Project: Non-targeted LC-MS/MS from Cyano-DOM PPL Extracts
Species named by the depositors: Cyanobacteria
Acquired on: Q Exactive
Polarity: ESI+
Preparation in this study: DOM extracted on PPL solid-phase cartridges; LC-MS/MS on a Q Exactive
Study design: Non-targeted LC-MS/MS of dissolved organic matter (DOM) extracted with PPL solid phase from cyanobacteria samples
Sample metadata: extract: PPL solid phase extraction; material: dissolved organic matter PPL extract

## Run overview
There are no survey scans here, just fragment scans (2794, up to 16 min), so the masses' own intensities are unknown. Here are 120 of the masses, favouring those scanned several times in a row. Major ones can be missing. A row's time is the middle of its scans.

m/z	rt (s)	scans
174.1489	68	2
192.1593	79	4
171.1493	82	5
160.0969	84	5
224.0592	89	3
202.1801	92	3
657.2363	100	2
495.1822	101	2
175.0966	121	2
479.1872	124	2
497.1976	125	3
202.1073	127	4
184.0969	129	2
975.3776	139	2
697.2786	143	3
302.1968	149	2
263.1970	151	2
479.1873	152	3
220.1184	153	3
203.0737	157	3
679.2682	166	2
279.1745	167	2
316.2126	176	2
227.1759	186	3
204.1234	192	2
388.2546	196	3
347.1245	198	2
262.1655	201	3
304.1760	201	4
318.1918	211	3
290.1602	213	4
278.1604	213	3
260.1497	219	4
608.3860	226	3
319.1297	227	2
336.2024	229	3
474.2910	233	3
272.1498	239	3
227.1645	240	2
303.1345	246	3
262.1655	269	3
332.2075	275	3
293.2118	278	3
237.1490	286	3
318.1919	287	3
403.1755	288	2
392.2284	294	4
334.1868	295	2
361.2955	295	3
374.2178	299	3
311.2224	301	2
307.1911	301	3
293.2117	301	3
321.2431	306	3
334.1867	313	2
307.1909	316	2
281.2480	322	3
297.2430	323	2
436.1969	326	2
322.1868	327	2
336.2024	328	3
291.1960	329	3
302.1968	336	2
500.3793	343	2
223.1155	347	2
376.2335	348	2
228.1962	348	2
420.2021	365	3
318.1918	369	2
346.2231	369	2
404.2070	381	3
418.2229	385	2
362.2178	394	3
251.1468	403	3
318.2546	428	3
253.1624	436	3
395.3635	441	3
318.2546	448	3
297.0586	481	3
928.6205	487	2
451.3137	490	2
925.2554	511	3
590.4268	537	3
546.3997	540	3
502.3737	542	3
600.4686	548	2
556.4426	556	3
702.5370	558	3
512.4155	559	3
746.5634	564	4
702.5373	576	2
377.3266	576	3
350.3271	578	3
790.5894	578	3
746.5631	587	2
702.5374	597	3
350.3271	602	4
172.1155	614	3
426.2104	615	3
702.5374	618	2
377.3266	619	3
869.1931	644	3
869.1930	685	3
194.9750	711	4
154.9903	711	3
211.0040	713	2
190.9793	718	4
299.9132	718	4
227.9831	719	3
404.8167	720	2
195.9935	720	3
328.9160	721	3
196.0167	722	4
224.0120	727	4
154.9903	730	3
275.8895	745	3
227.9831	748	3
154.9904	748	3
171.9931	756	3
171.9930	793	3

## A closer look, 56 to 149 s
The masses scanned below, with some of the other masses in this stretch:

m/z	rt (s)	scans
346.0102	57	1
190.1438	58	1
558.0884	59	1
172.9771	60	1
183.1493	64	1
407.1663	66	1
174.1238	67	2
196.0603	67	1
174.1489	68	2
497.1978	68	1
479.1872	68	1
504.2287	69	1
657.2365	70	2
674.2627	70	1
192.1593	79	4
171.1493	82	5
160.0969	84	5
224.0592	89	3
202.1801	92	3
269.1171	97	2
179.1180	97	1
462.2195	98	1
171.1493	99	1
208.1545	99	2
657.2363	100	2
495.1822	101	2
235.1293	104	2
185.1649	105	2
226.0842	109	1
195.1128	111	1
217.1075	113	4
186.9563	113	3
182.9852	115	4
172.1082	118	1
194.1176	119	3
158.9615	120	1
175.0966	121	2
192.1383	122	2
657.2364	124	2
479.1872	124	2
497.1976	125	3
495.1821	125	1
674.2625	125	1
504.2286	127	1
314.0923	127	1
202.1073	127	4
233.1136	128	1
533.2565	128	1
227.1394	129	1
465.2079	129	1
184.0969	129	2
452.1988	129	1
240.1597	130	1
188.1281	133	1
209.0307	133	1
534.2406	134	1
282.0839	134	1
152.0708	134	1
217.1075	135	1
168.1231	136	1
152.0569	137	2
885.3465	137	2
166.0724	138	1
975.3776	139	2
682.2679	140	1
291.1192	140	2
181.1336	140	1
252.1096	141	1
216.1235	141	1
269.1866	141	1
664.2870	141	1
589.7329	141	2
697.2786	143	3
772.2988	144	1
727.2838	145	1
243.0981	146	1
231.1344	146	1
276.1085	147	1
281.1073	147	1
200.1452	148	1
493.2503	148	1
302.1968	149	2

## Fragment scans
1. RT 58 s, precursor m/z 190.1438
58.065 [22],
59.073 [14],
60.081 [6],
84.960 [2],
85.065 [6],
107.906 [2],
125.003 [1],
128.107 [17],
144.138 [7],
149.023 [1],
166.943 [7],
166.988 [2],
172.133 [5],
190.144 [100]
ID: Tentative composition C9H20NO3+.
Annotated peaks: 190.144 precursor | 172.133 C9H18NO2+ loss of H2O | 144.138 C8H18NO+ loss of CH2O2 | 128.107 C7H14NO+ loss of C2H6O2 | 85.065 C5H9O+ | 60.081 C3H10N+ | 58.065 C3H8N+

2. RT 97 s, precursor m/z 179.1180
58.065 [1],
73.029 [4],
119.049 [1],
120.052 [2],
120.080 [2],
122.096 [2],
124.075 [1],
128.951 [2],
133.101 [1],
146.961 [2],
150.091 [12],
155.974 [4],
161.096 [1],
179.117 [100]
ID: Tentative composition C10H15N2O+.
Annotated peaks: 179.117 precursor | 150.091 C9H12NO+ loss of CH3N | 124.075 C7H10NO+ loss of C3H5N | 122.096 C8H12N+ loss of C2H3NO | 120.080 C8H10N+ loss of C2H5NO | 119.049 C8H7O+ loss of C2H8N2 | 58.065 C3H8N+

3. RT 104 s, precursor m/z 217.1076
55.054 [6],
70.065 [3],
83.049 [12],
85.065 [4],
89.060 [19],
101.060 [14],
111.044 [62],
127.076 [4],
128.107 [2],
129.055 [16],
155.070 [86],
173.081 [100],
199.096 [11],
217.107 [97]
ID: Tentatively Lactone G (AA-DEG), O=C1CCCCC(=O)OCCOCCO1 or a related isomer (C10H16O5, [M+H]+).
Structure candidates for C10H16O5 [M+H]+, most likely first: Lactone G (AA-DEG), O=C1CCCCC(=O)OCCOCCO1 (0.31) | something else (0.69)
Annotated peaks: 217.107 precursor | 199.096 C10H15O4+ loss of H2O | 173.081 C8H13O4+ loss of C2H4O | 155.070 C8H11O3+ loss of C2H6O2 | 129.055 C6H9O3+ loss of C4H8O2 | 111.044 C6H7O2+ | 101.060 C5H9O2+ | 89.060 C4H9O2+ | 83.049 C5H7O+ | 55.054 C4H7+

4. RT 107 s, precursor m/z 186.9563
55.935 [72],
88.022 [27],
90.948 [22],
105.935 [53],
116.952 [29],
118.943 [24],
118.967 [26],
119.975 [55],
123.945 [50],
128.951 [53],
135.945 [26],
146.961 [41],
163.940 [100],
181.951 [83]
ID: Reads as inorganic or metal-containing ion.

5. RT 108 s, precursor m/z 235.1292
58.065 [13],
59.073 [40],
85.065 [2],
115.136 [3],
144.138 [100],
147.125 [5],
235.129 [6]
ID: Tentative formulas, best first: C9H19N2O5+, score 0.81. If C9H19N2O5+: fragments: 144.138 C8H18NO+, 58.065 C3H8N+. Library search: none.

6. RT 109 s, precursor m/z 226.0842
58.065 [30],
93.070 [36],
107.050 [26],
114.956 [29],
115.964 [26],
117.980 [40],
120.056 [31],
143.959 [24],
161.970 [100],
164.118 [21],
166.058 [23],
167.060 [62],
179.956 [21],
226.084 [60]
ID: Tentative composition C9H17KNO3+. This ion alone may not settle the call.

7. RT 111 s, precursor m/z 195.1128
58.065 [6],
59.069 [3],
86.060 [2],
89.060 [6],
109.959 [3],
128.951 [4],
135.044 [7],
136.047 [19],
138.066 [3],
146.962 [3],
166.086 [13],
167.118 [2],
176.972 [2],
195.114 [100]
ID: Tentative composition C10H15N2O2+. This ion alone may not settle the call.

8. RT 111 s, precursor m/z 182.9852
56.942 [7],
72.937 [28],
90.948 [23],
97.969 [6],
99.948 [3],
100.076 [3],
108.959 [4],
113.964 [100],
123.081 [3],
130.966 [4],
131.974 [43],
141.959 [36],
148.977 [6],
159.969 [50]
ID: Reads as inorganic or metal-containing ion.

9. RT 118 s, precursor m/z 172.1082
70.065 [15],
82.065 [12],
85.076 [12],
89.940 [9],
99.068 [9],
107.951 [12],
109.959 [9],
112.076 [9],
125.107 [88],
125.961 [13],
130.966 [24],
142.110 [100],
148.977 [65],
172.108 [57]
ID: Tentative composition C7H14N3O2+.

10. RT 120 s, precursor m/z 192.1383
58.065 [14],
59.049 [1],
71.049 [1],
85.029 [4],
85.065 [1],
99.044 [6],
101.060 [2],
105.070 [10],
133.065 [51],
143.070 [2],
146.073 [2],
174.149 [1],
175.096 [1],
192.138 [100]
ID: C12H18NO+; most likely C12H17NO as [M+H]+. No structure assigned.
Structure candidates, most likely first: (4-acetylphenyl)methyl-trimethylazanium, CC(=O)c1ccc(C[N+](C)(C)C)cc1 as [M]+ (0.18) | 6-MAPDB, CNC(C)Cc1ccc2c(c1)OCC2 as [M+H]+ (0.03) | something else (0.79)
Annotated peaks: 192.138 precursor | 133.065 C9H9O+ loss of C3H9N | 105.070 C8H9+ loss of C4H9NO | 58.065 C3H8N+

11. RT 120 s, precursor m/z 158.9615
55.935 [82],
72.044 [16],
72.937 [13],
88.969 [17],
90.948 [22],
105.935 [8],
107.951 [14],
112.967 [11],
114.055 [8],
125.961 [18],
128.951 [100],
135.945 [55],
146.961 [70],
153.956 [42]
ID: Reads as salt cluster ion.

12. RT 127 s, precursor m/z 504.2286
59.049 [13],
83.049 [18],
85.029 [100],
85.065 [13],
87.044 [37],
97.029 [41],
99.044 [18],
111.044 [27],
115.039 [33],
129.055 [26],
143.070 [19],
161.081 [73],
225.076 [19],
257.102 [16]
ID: Tentative composition C19H38NO14+.
Annotated peaks: 257.102 C12H17O6+ | 225.076 C11H13O5+ | 161.081 C7H13O4+ | 143.070 C7H11O3+ | 129.055 C6H9O3+ | 115.039 C5H7O3+ | 111.044 C6H7O2+ | 99.044 C5H7O2+ | 97.029 C5H5O2+ | 87.044 C4H7O2+ | 85.065 C5H9O+ | 85.029 C4H5O2+ | 83.049 C5H7O+ | 59.049 C3H7O+

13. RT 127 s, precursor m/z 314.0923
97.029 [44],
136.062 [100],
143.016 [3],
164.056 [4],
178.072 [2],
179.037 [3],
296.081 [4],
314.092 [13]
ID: C11H16N5O4S+; most likely C11H15N5O4S as [M+H]+. No structure assigned. Likely class: 5'-deoxyribonucleosides.
Annotated peaks: 314.092 precursor | 296.081 C11H14N5O3S+ loss of H2O | 164.056 C6H6N5O+ | 136.062 C5H6N5+ | 97.029 C5H5O2+

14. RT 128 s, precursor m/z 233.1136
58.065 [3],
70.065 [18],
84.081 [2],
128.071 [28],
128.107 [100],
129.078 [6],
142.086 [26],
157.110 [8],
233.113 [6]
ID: Tentative composition C9H17N2O5+.
Structure candidates for C9H16N2O5 [M+H]+, most likely first: 4-nitrooxybutyl (2S)-pyrrolidine-2-carboxylate, O=C(OCCCCO[N+](=O)[O-])C1CCCN1 (0.10) | something else (0.90)
Annotated peaks: 233.113 precursor | 142.086 C7H12NO2+ loss of C2H5NO3 | 128.107 C7H14NO+ | 128.071 C6H10NO2+ | 70.065 C4H8N+

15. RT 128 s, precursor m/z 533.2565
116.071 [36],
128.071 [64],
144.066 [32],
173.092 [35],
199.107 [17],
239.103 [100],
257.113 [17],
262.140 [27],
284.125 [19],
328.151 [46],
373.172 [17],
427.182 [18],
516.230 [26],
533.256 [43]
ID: C21H37N6O10+; most likely C21H36N6O10 as [M+H]+. No structure assigned.
Annotated peaks: 533.256 precursor | 516.230 C21H34N5O10+ loss of NH3 | 427.182 C18H27N4O8+ | 373.172 C15H25N4O7+ | 328.151 C14H22N3O6+ | 284.125 C12H18N3O5+ | 262.140 C10H20N3O5+ | 257.113 C11H17N2O5+ | 239.103 C11H15N2O4+ | 199.107 C9H15N2O3+ | 173.092 C7H13N2O3+ | 144.066 C6H10NO3+ | 128.071 C6H10NO2+ | 116.071 C5H10NO2+

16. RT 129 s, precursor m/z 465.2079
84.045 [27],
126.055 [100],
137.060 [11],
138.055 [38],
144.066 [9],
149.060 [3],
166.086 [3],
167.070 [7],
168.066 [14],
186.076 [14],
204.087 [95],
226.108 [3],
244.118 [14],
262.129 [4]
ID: C19H33N2O11+; most likely C19H32N2O11 as [M+H]+. No structure assigned.
Structure candidates for C19H32N2O11 [M+H]+, most likely first: CC(=O)CC1OC(CO)C(OC2OC(CO)C(O)C(O)C2NC(C)=O)C(O)C1NC(C)=O (0.48) | something else (0.52)
Annotated peaks: 244.118 C11H18NO5+ | 204.087 C8H14NO5+ | 186.076 C8H12NO4+ | 168.066 C8H10NO3+ | 167.070 C9H11O3+ | 144.066 C6H10NO3+ | 138.055 C7H8NO2+ | 137.060 C8H9O2+ | 126.055 C6H8NO2+ | 84.045 C4H6NO+

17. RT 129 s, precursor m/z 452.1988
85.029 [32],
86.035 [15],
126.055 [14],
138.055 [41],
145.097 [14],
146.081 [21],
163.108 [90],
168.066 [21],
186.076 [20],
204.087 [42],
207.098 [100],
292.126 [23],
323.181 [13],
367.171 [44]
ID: Small ions: 163.108 C6H15N2O3+, 146.081 C6H12NO3+, 145.097 C6H13N2O2+, 126.055 C6H8NO2+, 85.029 C4H5O2+. Tentative formulas, best first: C16H30N5O10+, score 0.09. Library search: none.

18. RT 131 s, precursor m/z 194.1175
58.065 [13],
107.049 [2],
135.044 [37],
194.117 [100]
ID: Tentatively (4-carboxyphenyl)methyl-trimethylazanium, C[N+](C)(C)Cc1ccc(C(=O)O)cc1 or a related isomer (C11H16NO2, [M]+).
Structure candidates for C11H16NO2 [M]+, most likely first: (4-carboxyphenyl)methyl-trimethylazanium, C[N+](C)(C)Cc1ccc(C(=O)O)cc1 (0.35) | (3-carboxyphenyl)methyl-trimethylazanium, C[N+](C)(C)Cc1cccc(C(=O)O)c1 (0.06) | something else (0.59)
Annotated peaks: 194.117 precursor | 135.044 C8H7O2+ loss of C3H9N | 107.049 C7H7O+ loss of C4H9NO | 58.065 C3H8N+

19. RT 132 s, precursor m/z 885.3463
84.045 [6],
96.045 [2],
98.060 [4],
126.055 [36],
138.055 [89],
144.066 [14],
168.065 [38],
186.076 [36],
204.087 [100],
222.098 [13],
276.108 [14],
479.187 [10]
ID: Small ions: 144.066 C6H10NO3+, 126.055 C6H8NO2+, 84.045 C4H6NO+. Formula: undetermined. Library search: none.

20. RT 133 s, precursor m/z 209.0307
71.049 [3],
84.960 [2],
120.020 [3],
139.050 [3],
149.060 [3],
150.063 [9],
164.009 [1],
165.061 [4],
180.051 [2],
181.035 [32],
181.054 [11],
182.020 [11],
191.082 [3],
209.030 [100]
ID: C7H5N4O4+; most likely C7H4N4O4 as [M+H]+. No structure assigned. This scan alone may not settle the call.
Structure candidates for C7H4N4O4 [M+H]+, most likely first: 2,4-dihydroxy-6-pteridinecarboxylic acid, O=C(O)c1cnc2[nH]c(=O)[nH]c(=O)c2n1 (0.37) | 2,4-dioxo-1H-pteridine-7-carboxylic acid, O=C(O)c1cnc2c(=O)[nH]c(=O)[nH]c2n1 (0.19) | 4,7-dioxo-3,8-dihydropteridine-6-carboxylic acid, O=C(O)c1nc2c(=O)[nH]cnc2[nH]c1=O (0.03) | something else (0.41)
Annotated peaks: 209.030 precursor | 182.020 C6H4N3O4+ loss of HCN | 181.035 C6H5N4O3+ loss of CO

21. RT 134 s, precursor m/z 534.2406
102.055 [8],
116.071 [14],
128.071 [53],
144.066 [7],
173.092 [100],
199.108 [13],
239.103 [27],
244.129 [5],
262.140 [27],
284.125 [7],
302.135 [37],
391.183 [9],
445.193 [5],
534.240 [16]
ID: Small ions: 173.092 C7H13N2O3+, 144.066 C6H10NO3+, 128.071 C6H10NO2+, 116.071 C5H10NO2+, 102.055 C4H8NO2+. Formula: undetermined. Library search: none.

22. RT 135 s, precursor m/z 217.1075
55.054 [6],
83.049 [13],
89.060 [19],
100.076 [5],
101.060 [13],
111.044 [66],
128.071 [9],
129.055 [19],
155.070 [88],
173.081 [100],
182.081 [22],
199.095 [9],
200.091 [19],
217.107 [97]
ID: Tentatively Lactone G (AA-DEG), O=C1CCCCC(=O)OCCOCCO1 or a related isomer (C10H16O5, [M+H]+).
Structure candidates for C10H16O5 [M+H]+, most likely first: Lactone G (AA-DEG), O=C1CCCCC(=O)OCCOCCO1 (0.30) | something else (0.70)
Annotated peaks: 217.107 precursor | 173.081 C8H13O4+ loss of C2H4O | 155.070 C8H11O3+ loss of C2H6O2 | 129.055 C6H9O3+ loss of C4H8O2 | 111.044 C6H7O2+ | 101.060 C5H9O2+ | 89.060 C4H9O2+ | 83.049 C5H7O+ | 55.054 C4H7+

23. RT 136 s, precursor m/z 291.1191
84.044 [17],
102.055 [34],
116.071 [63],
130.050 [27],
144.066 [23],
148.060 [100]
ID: Tentatively CC(O)C(=O)NC(C)C(=O)NC(CCC(=O)O)C(=O)O or a related isomer (C11H18N2O7, [M+H]+). Likely class: Carboxylic acids and derivatives.
Annotated peaks: 148.060 C5H10NO4+ | 144.066 C6H10NO3+ | 130.050 C5H8NO3+ | 116.071 C5H10NO2+ | 102.055 C4H8NO2+ | 84.044 C4H6NO+

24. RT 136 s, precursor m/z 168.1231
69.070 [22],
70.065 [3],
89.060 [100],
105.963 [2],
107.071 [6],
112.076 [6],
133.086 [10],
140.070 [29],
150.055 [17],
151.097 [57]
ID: C6H18NO4+; most likely C6H14O4 as [M+NH4]+. No structure assigned.
Structure candidates for C6H14O4 [M+NH4]+, most likely first: Triethylene glycol, OCCOCCOCCO (0.30) | something else (0.70)
Annotated peaks: 151.097 C6H15O4+ loss of NH3 | 133.086 C6H13O3+ loss of H2O + NH3 | 107.071 C4H11O3+ loss of C2H7NO | 89.060 C4H9O2+ | 69.070 C5H9+

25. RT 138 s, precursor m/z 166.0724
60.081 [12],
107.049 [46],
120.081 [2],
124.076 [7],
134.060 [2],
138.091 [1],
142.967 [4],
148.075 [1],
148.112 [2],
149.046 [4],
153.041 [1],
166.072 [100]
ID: Tentative composition C6H8N5O+. This scan alone may not settle the call.

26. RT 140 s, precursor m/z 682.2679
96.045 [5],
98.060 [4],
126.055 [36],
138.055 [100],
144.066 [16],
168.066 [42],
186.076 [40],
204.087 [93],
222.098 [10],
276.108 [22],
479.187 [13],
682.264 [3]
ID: Tentatively CC(=O)NC1C(O)OC(CO)C(OC2OC(CO)C(OC3OC(CO)C(O)C(O)C3NC(C)=O)C(OC(C)C(=O)O)C2NC(C)=O)C1O (C27H45N3O18, [M+H-H2O]+). Likely class: Organooxygen compounds.
Structure candidates for C27H45N3O18 [M+H-H2O]+, most likely first: CC(=O)NC1C(O)OC(CO)C(OC2OC(CO)C(OC3OC(CO)C(O)C(O)C3NC(C)=O)C(OC(C)C(=O)O)C2NC(C)=O)C1O (0.50) | something else (0.50)
Annotated peaks: 682.264 precursor | 479.187 C19H31N2O12+ | 276.108 C11H18NO7+ | 222.098 C8H16NO6+ | 204.087 C8H14NO5+ | 186.076 C8H12NO4+ | 168.066 C8H10NO3+ | 144.066 C6H10NO3+ | 138.055 C7H8NO2+ | 126.055 C6H8NO2+ | 98.060 C5H8NO+ | 96.045 C5H6NO+

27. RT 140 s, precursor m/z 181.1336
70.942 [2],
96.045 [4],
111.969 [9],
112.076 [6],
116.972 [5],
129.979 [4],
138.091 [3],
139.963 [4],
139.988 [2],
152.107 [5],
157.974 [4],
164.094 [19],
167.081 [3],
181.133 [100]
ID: Tentative composition C10H17N2O+.

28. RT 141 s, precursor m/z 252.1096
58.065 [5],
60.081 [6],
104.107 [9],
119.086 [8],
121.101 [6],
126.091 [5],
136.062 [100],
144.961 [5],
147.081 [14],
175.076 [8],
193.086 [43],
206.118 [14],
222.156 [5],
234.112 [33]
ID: Tentative composition C10H14N5O3+.
Structure candidates for C10H13N5O3 [M+H]+, most likely first: cordycepin, Nc1ncnc2c1ncn2C1OC(CO)CC1O (0.08) | Oxetanocin A, Nc1ncnc2c1ncn2C1OC(CO)C1CO (0.04) | something else (0.88)
Annotated peaks: 193.086 C9H11N3O2+• | 136.062 C5H6N5+ | 126.091 C7H12NO+ | 60.081 C3H10N+ | 58.065 C3H8N+

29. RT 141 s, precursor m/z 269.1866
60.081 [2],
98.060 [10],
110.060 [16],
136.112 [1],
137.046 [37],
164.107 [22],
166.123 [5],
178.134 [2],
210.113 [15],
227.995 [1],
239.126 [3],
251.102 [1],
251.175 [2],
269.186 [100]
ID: Composition C14H25N2O3+; not identified further. This scan alone may not settle the call.
Annotated peaks: 269.186 precursor | 251.175 C14H23N2O2+ loss of H2O | 210.113 C11H16NO3+ loss of C3H9N | 166.123 C10H16NO+ | 164.107 C10H14NO+ | 110.060 C6H8NO+ | 98.060 C5H8NO+ | 60.081 C3H10N+

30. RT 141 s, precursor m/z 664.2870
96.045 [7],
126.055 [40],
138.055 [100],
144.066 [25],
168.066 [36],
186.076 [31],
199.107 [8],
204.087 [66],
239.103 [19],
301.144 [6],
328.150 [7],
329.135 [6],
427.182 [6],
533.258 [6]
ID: Small ions: 144.066 C6H10NO3+, 126.055 C6H8NO2+, 96.045 C5H6NO+. Tentative formulas, best first: C35H42N3O10+, score 0.09. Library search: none.

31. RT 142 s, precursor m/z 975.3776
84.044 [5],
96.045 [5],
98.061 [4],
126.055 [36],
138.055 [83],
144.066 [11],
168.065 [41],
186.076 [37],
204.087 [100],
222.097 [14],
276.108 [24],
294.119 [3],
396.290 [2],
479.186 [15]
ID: Tentatively CC(=O)NC1C(O)OC(CO)C(OC2OC(CO)C(OC3OC(CO)C(OC4OC(CO)C(O)C(OC(C)C(=O)O)C4NC(C)=O)C(O)C3NC(C)=O)C(OC(C)C(=O)O)C2NC(C)=O)C1O or a related isomer (C38H62N4O25, [M+H]+). Likely class: Organooxygen compounds.
Structure candidates for C38H62N4O25 [M+H]+, most likely first: CC(=O)NC1C(O)OC(CO)C(OC2OC(CO)C(OC3OC(CO)C(OC4OC(CO)C(O)C(OC(C)C(=O)O)C4NC(C)=O)C(O)C3NC(C)=O)C(OC(C)C(=O)O)C2NC(C)=O)C1O (0.25) | opyranose, CC(=O)NC1C(OC2C(CO)OC(OC3C(CO)OC(OC4C(CO)OC(O)C(NC(C)=O)C4OC(C)C(=O)O)C(NC(C)=O)C3O)C(NC(C)=O)C2OC(C)C(=O)O)OC(CO)C(O)C1O (0.20) | CC(=O)NC1C(O)OC(CO)C(OC2OC(CO)C(OC3OC(CO)C(OC4OC(CO)C(O)C(OC(=O)C(C)O)C4NC(C)=O)C(O)C3NC(C)=O)C(OC(=O)C(C)O)C2NC(C)=O)C1O (0.09) | something else (0.46)
Annotated peaks: 276.108 C11H18NO7+ | 222.097 C8H16NO6+ | 204.087 C8H14NO5+ | 186.076 C8H12NO4+ | 168.065 C8H10NO3+ | 144.066 C6H10NO3+ | 138.055 C7H8NO2+ | 126.055 C6H8NO2+ | 96.045 C5H6NO+ | 84.044 C4H6NO+

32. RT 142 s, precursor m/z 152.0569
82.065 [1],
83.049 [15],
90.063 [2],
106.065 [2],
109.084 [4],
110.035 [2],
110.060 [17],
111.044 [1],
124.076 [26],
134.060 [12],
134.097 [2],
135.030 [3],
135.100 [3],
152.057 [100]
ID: Composition C5H6N5O+; not identified further.

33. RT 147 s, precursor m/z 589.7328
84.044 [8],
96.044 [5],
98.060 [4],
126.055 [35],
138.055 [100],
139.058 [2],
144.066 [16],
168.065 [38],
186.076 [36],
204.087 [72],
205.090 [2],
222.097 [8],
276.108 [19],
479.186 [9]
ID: Small ions: 144.066 C6H10NO3+, 84.044 C4H6NO+. Formula: undetermined. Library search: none.

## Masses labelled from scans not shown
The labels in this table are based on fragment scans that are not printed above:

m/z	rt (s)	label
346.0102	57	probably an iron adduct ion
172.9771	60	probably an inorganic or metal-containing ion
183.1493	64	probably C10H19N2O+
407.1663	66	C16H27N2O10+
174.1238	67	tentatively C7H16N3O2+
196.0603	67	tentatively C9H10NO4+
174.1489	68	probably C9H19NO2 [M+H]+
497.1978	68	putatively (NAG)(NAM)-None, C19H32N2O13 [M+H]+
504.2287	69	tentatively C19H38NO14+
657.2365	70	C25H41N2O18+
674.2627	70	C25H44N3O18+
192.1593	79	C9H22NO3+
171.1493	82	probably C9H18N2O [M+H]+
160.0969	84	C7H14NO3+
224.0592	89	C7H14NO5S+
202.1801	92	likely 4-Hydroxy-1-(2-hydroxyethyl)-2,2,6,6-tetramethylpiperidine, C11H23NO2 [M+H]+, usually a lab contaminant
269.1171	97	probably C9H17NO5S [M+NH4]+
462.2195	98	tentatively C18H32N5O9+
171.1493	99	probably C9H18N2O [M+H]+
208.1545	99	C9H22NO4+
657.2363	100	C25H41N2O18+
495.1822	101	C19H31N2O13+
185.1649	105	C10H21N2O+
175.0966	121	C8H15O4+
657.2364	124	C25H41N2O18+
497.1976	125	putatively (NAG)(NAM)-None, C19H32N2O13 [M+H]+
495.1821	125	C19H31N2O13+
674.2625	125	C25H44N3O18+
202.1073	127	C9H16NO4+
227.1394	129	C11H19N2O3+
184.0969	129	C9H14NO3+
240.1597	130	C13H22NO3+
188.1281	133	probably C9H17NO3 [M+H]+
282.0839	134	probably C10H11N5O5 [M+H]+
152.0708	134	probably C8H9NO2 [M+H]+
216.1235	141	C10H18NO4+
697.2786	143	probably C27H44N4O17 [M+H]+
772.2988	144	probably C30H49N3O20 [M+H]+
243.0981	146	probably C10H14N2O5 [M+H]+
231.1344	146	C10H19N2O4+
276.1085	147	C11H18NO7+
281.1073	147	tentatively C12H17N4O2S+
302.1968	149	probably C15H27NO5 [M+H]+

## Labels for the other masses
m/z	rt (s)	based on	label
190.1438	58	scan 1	tentatively C9H20NO3+
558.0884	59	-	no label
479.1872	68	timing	probably [M+H-H2O]+ of the molecule that gives 497.1978 (putatively (NAG)(NAM)-None)
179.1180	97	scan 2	tentatively C10H15N2O+
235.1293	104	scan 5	no label
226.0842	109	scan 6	tentatively C9H17KNO3+
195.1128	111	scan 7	tentatively C10H15N2O2+
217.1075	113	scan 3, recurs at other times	tentatively Lactone G (AA-DEG) or an isomer, C10H16O5 [M+H]+, usually a lab contaminant (perhaps background, or a peak's tail)
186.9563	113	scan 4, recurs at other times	probably an inorganic or metal-containing ion (perhaps background, or a peak's tail)
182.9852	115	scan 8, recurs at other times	probably an inorganic or metal-containing ion (perhaps background, or a peak's tail)
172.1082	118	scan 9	tentatively C7H14N3O2+
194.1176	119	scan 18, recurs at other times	tentatively (4-carboxyphenyl)methyl-trimethylazanium or an isomer, C11H16NO2 [M]+, usually a lab contaminant (perhaps background, or a peak's tail)
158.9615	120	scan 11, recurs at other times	probably a salt cluster ion (perhaps background, or a peak's tail)
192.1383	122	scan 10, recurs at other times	probably C12H17NO [M+H]+ (perhaps background, or a peak's tail)
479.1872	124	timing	probably [M+H-H2O]+ of the molecule that gives 497.1976 (putatively (NAG)(NAM)-None)
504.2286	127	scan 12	tentatively C19H38NO14+
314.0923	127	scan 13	probably C11H15N5O4S [M+H]+
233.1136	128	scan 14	tentatively C9H17N2O5+
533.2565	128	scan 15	probably C21H36N6O10 [M+H]+
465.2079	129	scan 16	probably C19H32N2O11 [M+H]+
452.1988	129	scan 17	no label
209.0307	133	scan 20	probably C7H4N4O4 [M+H]+
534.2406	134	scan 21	no label
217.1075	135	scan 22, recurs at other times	tentatively Lactone G (AA-DEG) or an isomer, C10H16O5 [M+H]+, usually a lab contaminant (perhaps background, or a peak's tail)
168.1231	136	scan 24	probably C6H14O4 [M+NH4]+
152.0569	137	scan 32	probably C5H6N5O+
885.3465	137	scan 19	no label
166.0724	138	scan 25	tentatively C6H8N5O+
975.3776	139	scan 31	tentatively CC(=O)NC1C(O)OC(CO)C(OC2OC(CO)C(OC3OC(CO)C(OC4OC(CO)C(O)C(OC(C)C(=O)O)C4NC(C)=O)C(O)C3NC(C)=O)C(OC(C)C(=O)O)C2NC(C)=O)C1O or an isomer, C38H62N4O25 [M+H]+
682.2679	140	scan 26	tentatively CC(=O)NC1C(O)OC(CO)C(OC2OC(CO)C(OC3OC(CO)C(O)C(O)C3NC(C)=O)C(OC(C)C(=O)O)C2NC(C)=O)C1O, C27H45N3O18 [M+H-H2O]+
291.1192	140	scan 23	tentatively CC(O)C(=O)NC(C)C(=O)NC(CCC(=O)O)C(=O)O or an isomer, C11H18N2O7 [M+H]+
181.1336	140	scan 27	tentatively C10H17N2O+
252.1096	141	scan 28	tentatively C10H14N5O3+
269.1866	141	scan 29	probably C14H25N2O3+
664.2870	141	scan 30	no label
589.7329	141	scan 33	no label
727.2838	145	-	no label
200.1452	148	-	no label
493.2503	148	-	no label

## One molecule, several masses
- At 68 s, 2 masses probably come from one molecule, putatively (NAG)(NAM)-None (C19H32N2O13): 497.1978 [M+H]+ and 479.1872 [M+H-H2O]+.
- At 125 s, 2 masses probably come from one molecule, putatively (NAG)(NAM)-None (C19H32N2O13): 497.1976 [M+H]+ and 479.1872 [M+H-H2O]+.